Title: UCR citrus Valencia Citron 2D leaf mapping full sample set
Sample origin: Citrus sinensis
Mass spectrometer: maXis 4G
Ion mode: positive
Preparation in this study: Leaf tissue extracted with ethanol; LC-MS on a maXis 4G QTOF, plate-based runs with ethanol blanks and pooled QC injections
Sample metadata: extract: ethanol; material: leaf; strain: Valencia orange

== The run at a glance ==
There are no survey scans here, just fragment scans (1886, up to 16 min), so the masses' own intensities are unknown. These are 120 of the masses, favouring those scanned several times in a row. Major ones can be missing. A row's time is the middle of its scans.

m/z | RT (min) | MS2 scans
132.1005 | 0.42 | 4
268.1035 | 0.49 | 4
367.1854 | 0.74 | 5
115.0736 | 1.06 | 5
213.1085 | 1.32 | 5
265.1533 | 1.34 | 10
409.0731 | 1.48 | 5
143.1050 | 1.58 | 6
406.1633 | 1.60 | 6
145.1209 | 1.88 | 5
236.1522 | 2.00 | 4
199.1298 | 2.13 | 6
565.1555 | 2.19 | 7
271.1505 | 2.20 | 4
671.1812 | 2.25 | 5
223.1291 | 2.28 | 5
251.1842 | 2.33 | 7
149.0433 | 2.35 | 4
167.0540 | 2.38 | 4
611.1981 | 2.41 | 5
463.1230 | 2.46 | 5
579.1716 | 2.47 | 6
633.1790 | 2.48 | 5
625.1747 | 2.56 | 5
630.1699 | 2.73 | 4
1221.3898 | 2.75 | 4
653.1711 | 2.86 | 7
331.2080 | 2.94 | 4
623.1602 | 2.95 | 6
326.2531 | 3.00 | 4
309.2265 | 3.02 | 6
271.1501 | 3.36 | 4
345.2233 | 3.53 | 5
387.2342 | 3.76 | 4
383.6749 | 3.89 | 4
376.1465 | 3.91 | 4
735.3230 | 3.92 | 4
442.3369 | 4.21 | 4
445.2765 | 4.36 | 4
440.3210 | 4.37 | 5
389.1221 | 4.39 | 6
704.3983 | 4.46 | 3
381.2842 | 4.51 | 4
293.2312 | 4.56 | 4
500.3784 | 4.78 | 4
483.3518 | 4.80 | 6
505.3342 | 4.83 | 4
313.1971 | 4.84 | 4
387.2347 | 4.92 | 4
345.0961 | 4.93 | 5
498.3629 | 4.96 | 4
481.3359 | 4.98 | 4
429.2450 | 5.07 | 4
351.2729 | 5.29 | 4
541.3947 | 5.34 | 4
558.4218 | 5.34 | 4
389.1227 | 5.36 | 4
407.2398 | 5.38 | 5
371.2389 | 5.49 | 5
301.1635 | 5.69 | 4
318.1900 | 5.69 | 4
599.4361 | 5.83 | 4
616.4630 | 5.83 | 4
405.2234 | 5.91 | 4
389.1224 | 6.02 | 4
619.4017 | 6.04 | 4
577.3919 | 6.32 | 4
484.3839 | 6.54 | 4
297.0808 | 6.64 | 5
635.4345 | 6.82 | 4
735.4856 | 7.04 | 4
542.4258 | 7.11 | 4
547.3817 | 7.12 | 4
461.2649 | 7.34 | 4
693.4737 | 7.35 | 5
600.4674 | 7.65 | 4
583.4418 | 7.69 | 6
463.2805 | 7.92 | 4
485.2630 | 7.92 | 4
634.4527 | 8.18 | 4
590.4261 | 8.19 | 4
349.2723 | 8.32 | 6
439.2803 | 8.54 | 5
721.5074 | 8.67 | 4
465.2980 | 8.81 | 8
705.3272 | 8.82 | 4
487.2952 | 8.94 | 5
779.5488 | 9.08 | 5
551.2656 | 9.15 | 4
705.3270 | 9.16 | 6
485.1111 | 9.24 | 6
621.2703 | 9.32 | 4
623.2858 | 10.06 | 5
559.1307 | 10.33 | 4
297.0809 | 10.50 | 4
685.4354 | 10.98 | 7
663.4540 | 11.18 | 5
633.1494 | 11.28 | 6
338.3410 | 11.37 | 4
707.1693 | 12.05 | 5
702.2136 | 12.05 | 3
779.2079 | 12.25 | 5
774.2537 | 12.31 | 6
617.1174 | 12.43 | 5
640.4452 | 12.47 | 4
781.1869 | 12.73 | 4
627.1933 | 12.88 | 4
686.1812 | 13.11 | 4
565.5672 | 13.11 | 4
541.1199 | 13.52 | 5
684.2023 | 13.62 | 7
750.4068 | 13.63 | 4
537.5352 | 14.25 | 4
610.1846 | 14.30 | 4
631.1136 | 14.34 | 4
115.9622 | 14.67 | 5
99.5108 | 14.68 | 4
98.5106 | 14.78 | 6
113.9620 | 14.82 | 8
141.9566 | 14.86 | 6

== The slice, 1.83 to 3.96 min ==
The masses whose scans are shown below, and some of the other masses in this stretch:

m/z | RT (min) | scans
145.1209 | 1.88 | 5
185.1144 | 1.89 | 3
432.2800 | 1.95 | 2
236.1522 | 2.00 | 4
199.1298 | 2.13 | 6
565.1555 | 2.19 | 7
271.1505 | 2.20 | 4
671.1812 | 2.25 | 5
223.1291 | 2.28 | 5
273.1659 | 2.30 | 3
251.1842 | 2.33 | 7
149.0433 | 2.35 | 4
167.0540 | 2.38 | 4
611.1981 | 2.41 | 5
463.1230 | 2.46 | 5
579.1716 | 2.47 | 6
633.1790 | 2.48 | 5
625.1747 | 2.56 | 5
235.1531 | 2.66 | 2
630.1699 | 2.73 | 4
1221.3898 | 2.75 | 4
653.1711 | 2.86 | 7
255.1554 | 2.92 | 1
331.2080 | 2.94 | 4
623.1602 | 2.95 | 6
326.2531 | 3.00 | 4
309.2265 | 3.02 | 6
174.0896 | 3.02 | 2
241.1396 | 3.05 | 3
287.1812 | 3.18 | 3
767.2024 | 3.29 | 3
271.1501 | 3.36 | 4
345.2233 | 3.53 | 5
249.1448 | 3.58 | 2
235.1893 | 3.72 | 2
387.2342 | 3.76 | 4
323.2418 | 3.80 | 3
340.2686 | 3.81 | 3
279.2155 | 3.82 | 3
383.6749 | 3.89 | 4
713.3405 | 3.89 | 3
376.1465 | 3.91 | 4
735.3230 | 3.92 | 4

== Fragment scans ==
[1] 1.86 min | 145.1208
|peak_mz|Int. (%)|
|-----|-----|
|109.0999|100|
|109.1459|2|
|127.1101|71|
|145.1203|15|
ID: Likely formula C8H16O2 ([M+H]+, ion C8H17O2+). (p = 0.86).
Ranked candidates for C8H16O2 [M+H]+: Tetrahydro-2,5-dimethyl-2H-pyranmethanol, CC1CCC(C)(CO)OC1 0.13; not listed 0.87
Assigned peaks: 109.0999 C8H13+ loss of 2 H2O; 127.1101 C8H15O+ loss of H2O; 145.1203 precursor

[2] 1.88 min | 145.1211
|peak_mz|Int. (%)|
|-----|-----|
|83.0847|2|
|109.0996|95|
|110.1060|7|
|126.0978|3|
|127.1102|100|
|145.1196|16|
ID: Likely formula C8H16O2 ([M+H]+, ion C8H17O2+). (p = 0.86).
Ranked candidates for C8H16O2 [M+H]+: Tetrahydro-2,5-dimethyl-2H-pyranmethanol, CC1CCC(C)(CO)OC1 0.13; not listed 0.87
Assigned peaks: 109.0996 C8H13+ loss of 2 H2O; 127.1102 C8H15O+ loss of H2O

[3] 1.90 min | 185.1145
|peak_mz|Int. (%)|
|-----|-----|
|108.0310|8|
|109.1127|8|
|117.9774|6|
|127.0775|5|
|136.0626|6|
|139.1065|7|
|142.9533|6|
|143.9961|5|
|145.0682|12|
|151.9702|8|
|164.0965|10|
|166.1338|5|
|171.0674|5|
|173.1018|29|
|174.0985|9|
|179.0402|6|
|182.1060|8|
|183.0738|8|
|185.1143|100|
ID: Best ion formula, uncertain: C8H18NaO3+. Another ion of the same compound would help confirm this.

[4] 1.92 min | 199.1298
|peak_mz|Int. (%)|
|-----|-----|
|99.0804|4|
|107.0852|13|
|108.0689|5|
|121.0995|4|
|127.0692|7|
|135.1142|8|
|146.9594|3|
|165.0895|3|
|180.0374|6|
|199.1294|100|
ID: Mass differences fit CH2O2 + H2O to 135.1142.

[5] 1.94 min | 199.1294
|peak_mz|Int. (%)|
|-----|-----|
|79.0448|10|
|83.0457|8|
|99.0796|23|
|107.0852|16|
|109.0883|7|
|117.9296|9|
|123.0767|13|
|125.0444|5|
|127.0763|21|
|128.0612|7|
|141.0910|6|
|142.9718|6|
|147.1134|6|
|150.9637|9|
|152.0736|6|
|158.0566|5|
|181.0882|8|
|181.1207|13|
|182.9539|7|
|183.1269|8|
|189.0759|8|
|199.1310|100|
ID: Not annotated.

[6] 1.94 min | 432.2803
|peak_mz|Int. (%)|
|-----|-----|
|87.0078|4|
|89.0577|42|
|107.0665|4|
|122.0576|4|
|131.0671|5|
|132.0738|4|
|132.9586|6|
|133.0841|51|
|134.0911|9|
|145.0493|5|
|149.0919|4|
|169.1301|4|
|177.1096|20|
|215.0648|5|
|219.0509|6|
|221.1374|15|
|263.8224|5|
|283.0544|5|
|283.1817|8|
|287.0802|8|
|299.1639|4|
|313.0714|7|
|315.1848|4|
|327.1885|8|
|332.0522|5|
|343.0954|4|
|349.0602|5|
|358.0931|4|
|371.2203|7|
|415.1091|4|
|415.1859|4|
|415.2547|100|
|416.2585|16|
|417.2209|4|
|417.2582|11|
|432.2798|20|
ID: Best ion formula, uncertain: C18H42NO10+. Another ion of the same compound would help confirm this.

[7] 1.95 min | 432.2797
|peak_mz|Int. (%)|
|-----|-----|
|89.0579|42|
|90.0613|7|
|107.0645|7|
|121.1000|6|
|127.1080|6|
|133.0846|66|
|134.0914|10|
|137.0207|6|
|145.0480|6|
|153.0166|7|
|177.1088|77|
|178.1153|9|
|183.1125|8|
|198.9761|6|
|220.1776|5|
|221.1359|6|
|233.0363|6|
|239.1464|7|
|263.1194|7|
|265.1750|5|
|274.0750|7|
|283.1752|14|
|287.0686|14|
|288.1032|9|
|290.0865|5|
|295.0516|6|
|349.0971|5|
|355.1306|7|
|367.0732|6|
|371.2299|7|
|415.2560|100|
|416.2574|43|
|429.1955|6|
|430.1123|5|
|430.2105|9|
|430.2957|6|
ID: Ion formula C18H42NO10+; adduct and structure open. Another ion of the same compound would help confirm this. (p = 0.92).
Assigned peaks: 121.1000 C9H13+; 133.0846 C6H13O3+; 145.0480 C6H9O4+; 153.0166 C7H5O4+; 221.1359 C10H21O5+; 239.1464 C10H23O6+; 283.1752 C12H27O7+; 415.2560 C18H39O10+ loss of NH3

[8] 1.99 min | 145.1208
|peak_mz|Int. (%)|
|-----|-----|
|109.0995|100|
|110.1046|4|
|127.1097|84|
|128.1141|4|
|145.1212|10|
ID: Mass differences fit H2O to 127.1097, 2 H2O to 109.0995.

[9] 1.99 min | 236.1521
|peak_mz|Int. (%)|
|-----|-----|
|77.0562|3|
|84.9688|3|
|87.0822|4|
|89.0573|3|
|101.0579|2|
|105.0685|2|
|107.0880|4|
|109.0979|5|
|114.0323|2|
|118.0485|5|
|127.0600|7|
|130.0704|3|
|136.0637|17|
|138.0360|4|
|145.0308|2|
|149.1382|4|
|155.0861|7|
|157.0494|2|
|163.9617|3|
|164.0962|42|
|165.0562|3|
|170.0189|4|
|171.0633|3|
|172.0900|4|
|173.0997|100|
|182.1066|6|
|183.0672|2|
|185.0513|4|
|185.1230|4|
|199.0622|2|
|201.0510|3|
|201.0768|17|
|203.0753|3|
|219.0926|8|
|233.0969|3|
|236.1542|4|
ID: Not annotated.

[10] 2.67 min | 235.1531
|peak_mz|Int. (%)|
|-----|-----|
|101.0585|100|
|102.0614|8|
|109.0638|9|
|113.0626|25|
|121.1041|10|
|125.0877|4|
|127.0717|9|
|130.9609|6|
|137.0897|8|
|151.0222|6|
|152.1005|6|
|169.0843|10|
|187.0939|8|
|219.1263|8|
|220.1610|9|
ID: Formula candidates: C11H23O5+, score 0.18.

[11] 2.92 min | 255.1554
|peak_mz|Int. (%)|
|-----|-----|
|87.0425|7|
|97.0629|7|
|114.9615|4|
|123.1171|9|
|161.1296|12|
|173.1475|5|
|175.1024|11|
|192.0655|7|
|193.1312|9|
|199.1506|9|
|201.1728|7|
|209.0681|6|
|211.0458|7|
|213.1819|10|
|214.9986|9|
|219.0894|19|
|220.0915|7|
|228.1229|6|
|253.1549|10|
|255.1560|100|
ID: By mass alone: 87.0425 C4H7O2+.

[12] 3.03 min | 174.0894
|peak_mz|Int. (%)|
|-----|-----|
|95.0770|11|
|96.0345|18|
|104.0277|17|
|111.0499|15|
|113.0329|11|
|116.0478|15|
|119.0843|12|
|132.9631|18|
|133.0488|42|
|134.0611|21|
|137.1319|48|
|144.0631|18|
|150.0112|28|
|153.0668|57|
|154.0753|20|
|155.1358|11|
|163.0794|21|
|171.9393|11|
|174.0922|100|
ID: No confident match or formula.

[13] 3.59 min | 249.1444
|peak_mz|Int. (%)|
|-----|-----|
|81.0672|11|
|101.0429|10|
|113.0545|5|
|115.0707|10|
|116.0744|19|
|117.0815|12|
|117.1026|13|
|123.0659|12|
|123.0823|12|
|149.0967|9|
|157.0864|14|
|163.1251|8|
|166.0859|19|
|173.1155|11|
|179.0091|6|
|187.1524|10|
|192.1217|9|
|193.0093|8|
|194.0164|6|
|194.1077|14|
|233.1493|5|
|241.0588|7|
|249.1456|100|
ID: Mass differences fit C5H8O4 to 117.1026. By mass alone: 117.1026 C5H13N2O+.

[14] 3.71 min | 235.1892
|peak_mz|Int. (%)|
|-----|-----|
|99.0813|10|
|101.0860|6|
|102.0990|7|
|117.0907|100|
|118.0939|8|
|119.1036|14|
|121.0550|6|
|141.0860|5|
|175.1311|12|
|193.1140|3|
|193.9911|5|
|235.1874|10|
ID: Formula candidates: C12H27O4+, score 0.48.

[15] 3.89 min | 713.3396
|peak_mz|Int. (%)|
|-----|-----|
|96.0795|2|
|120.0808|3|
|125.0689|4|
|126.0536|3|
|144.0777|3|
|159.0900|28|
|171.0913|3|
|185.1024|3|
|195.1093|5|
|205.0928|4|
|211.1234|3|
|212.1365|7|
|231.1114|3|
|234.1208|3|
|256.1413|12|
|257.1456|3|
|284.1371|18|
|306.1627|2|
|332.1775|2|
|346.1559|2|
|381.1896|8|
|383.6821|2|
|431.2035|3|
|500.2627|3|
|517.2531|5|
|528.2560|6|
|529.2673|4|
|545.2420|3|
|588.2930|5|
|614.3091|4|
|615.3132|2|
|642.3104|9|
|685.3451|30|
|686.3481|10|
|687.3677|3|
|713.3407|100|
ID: Likely formula C37H44N8O7 ([M+H]+, ion C37H45N8O7+). (p = 0.95). Class: Carboxylic acids and derivatives.
Ranked candidates for C37H44N8O7 [M+H]+: CC1NC(=O)CNC(=O)CNC(=O)C(Cc2ccccc2)NC(=O)C(Cc2c[nH]c3ccccc23)NC(=O)C2CCCN2C(=O)C2CCCN2C1=O (in silico) 0.21; not listed 0.79
Assigned peaks: 96.0795 C6H10N+; 120.0808 C8H10N+; 126.0536 C6H8NO2+; 159.0900 C10H11N2+; 171.0913 C11H11N2+; 185.1024 C7H13N4O2+; 211.1234 C14H15N2+; 212.1365 C5H18N5O4+; 332.1775 C21H22N3O+; 614.3091 C33H40N7O5+ loss of C4H5NO2; 685.3451 C36H45N8O6+ loss of CO; 713.3407 precursor

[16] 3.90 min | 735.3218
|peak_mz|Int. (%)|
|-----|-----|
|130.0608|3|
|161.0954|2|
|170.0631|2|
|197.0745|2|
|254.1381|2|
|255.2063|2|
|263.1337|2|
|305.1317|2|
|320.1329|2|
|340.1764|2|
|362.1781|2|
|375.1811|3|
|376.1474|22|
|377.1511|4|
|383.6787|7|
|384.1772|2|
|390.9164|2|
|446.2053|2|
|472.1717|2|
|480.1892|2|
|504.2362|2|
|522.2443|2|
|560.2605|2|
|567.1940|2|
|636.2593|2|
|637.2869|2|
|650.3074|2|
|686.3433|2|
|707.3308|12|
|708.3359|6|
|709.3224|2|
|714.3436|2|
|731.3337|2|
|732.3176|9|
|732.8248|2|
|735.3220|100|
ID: Elutes with scan 15, and the two masses fit one molecule, C37H44N8O7, as [M+H]+ there and [M+Na]+ here. That would make the ion C37H44N8NaO7+.
Assigned peaks: 130.0608 C4H8N3O2+; 161.0954 C11H13O+; 636.2593 C34H34N7O6+; 707.3308 C36H44N8NaO6+ loss of CO; 735.3220 precursor

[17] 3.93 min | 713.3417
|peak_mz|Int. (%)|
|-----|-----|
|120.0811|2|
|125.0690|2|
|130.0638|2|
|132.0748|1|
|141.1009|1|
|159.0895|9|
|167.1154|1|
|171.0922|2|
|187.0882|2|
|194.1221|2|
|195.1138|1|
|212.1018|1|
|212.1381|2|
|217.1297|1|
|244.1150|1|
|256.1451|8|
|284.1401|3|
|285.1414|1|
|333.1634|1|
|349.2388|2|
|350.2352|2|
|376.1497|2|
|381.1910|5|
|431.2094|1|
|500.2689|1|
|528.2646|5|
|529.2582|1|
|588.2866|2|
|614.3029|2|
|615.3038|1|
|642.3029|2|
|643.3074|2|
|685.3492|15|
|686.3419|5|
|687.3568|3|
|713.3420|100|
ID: Likely formula C37H44N8O7 ([M+H]+, ion C37H45N8O7+). (p = 0.94). Class: Carboxylic acids and derivatives.
Ranked candidates for C37H44N8O7 [M+H]+: CC1NC(=O)CNC(=O)CNC(=O)C(Cc2ccccc2)NC(=O)C(Cc2c[nH]c3ccccc23)NC(=O)C2CCCN2C(=O)C2CCCN2C1=O (in silico) 0.21; not listed 0.79
Assigned peaks: 120.0811 C8H10N+; 130.0638 C9H8N+; 141.1009 C7H13N2O+; 171.0922 C11H11N2+; 195.1138 C10H15N2O2+; 212.1018 C9H14N3O3+; 212.1381 C10H18N3O2+; 217.1297 C8H17N4O3+; 350.2352 C21H28N5+; 500.2689 C34H34N3O+; 588.2866 C31H38N7O5+; 614.3029 C33H40N7O5+ loss of C4H5NO2; 642.3029 C34H40N7O6+ loss of C3H5NO; 685.3492 C36H45N8O6+ loss of CO; 713.3420 precursor

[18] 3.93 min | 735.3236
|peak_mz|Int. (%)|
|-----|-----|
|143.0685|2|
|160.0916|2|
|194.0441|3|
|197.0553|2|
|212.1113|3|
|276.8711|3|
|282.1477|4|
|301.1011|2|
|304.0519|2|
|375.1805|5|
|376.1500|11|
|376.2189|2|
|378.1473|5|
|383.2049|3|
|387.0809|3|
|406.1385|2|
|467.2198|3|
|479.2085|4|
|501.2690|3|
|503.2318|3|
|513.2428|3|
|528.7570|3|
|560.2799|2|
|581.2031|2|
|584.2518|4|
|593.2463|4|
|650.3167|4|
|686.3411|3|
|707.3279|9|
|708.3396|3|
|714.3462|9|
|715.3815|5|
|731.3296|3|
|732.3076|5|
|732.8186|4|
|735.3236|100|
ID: Elutes with scan 15, and together they fit one molecule, C37H44N8O7, as [M+H]+ there and [M+Na]+ here. The ion is then C37H44N8NaO7+.
Assigned peaks: 707.3279 C36H44N8NaO6+ loss of CO; 735.3236 precursor

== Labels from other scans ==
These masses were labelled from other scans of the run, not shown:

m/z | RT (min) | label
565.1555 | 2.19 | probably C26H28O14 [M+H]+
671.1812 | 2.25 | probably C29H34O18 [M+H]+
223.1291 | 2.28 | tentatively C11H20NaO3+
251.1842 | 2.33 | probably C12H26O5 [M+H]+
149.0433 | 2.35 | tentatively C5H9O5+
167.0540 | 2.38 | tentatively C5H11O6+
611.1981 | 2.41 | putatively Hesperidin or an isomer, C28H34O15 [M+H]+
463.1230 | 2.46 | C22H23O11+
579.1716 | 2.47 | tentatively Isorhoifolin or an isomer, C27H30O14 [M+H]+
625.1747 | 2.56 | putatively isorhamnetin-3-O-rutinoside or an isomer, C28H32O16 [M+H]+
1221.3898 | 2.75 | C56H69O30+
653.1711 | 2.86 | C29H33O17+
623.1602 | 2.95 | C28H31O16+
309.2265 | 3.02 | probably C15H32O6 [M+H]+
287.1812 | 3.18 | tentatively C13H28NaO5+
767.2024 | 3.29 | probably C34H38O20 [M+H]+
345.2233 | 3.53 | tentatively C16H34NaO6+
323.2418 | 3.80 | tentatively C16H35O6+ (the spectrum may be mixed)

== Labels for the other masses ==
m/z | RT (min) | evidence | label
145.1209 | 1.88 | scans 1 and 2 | probably C8H16O2 [M+H]+
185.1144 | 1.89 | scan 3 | tentatively C8H18NaO3+
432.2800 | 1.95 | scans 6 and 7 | tentatively C18H42NO10+
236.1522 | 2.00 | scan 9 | unknown
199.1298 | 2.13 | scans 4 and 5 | unknown
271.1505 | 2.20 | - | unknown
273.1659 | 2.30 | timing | probably [M+Na]+ of the molecule that gives 251.1842 (C12H26O5)
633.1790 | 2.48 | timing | probably [M+Na]+ of the molecule that gives 611.1981 (putatively Hesperidin or an isomer)
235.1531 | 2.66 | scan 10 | unknown
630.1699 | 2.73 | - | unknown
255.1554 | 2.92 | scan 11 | unknown
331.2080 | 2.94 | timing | probably [M+Na]+ of the molecule that gives 309.2265 (C15H32O6)
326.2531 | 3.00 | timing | probably [M+NH4]+ of the molecule that gives 309.2265 (C15H32O6)
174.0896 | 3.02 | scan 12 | unknown
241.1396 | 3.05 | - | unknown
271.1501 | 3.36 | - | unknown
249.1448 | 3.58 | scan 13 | unknown
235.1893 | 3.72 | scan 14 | unknown
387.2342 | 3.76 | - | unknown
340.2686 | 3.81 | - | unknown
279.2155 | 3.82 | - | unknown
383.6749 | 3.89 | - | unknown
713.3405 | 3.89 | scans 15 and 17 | probably C37H44N8O7 [M+H]+
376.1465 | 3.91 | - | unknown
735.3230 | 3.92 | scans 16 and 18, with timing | probably [M+Na]+ of the molecule that gives 713.3405 (C37H44N8O7)

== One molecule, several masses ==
- At 2.33 min, 2 masses probably come from one molecule, C12H26O5: 251.1842 [M+H]+ and 273.1659 [M+Na]+.
- At 2.41 min, 2 masses probably come from one molecule, putatively Hesperidin or an isomer (C28H34O15): 611.1981 [M+H]+ and 633.1790 [M+Na]+.
- At 3.02 min, 3 masses probably come from one molecule, C15H32O6: 309.2265 [M+H]+, 331.2080 [M+Na]+ and 326.2531 [M+NH4]+.
- At 3.89 min, 2 masses probably come from one molecule, C37H44N8O7: 713.3405 [M+H]+ and 735.3230 [M+Na]+.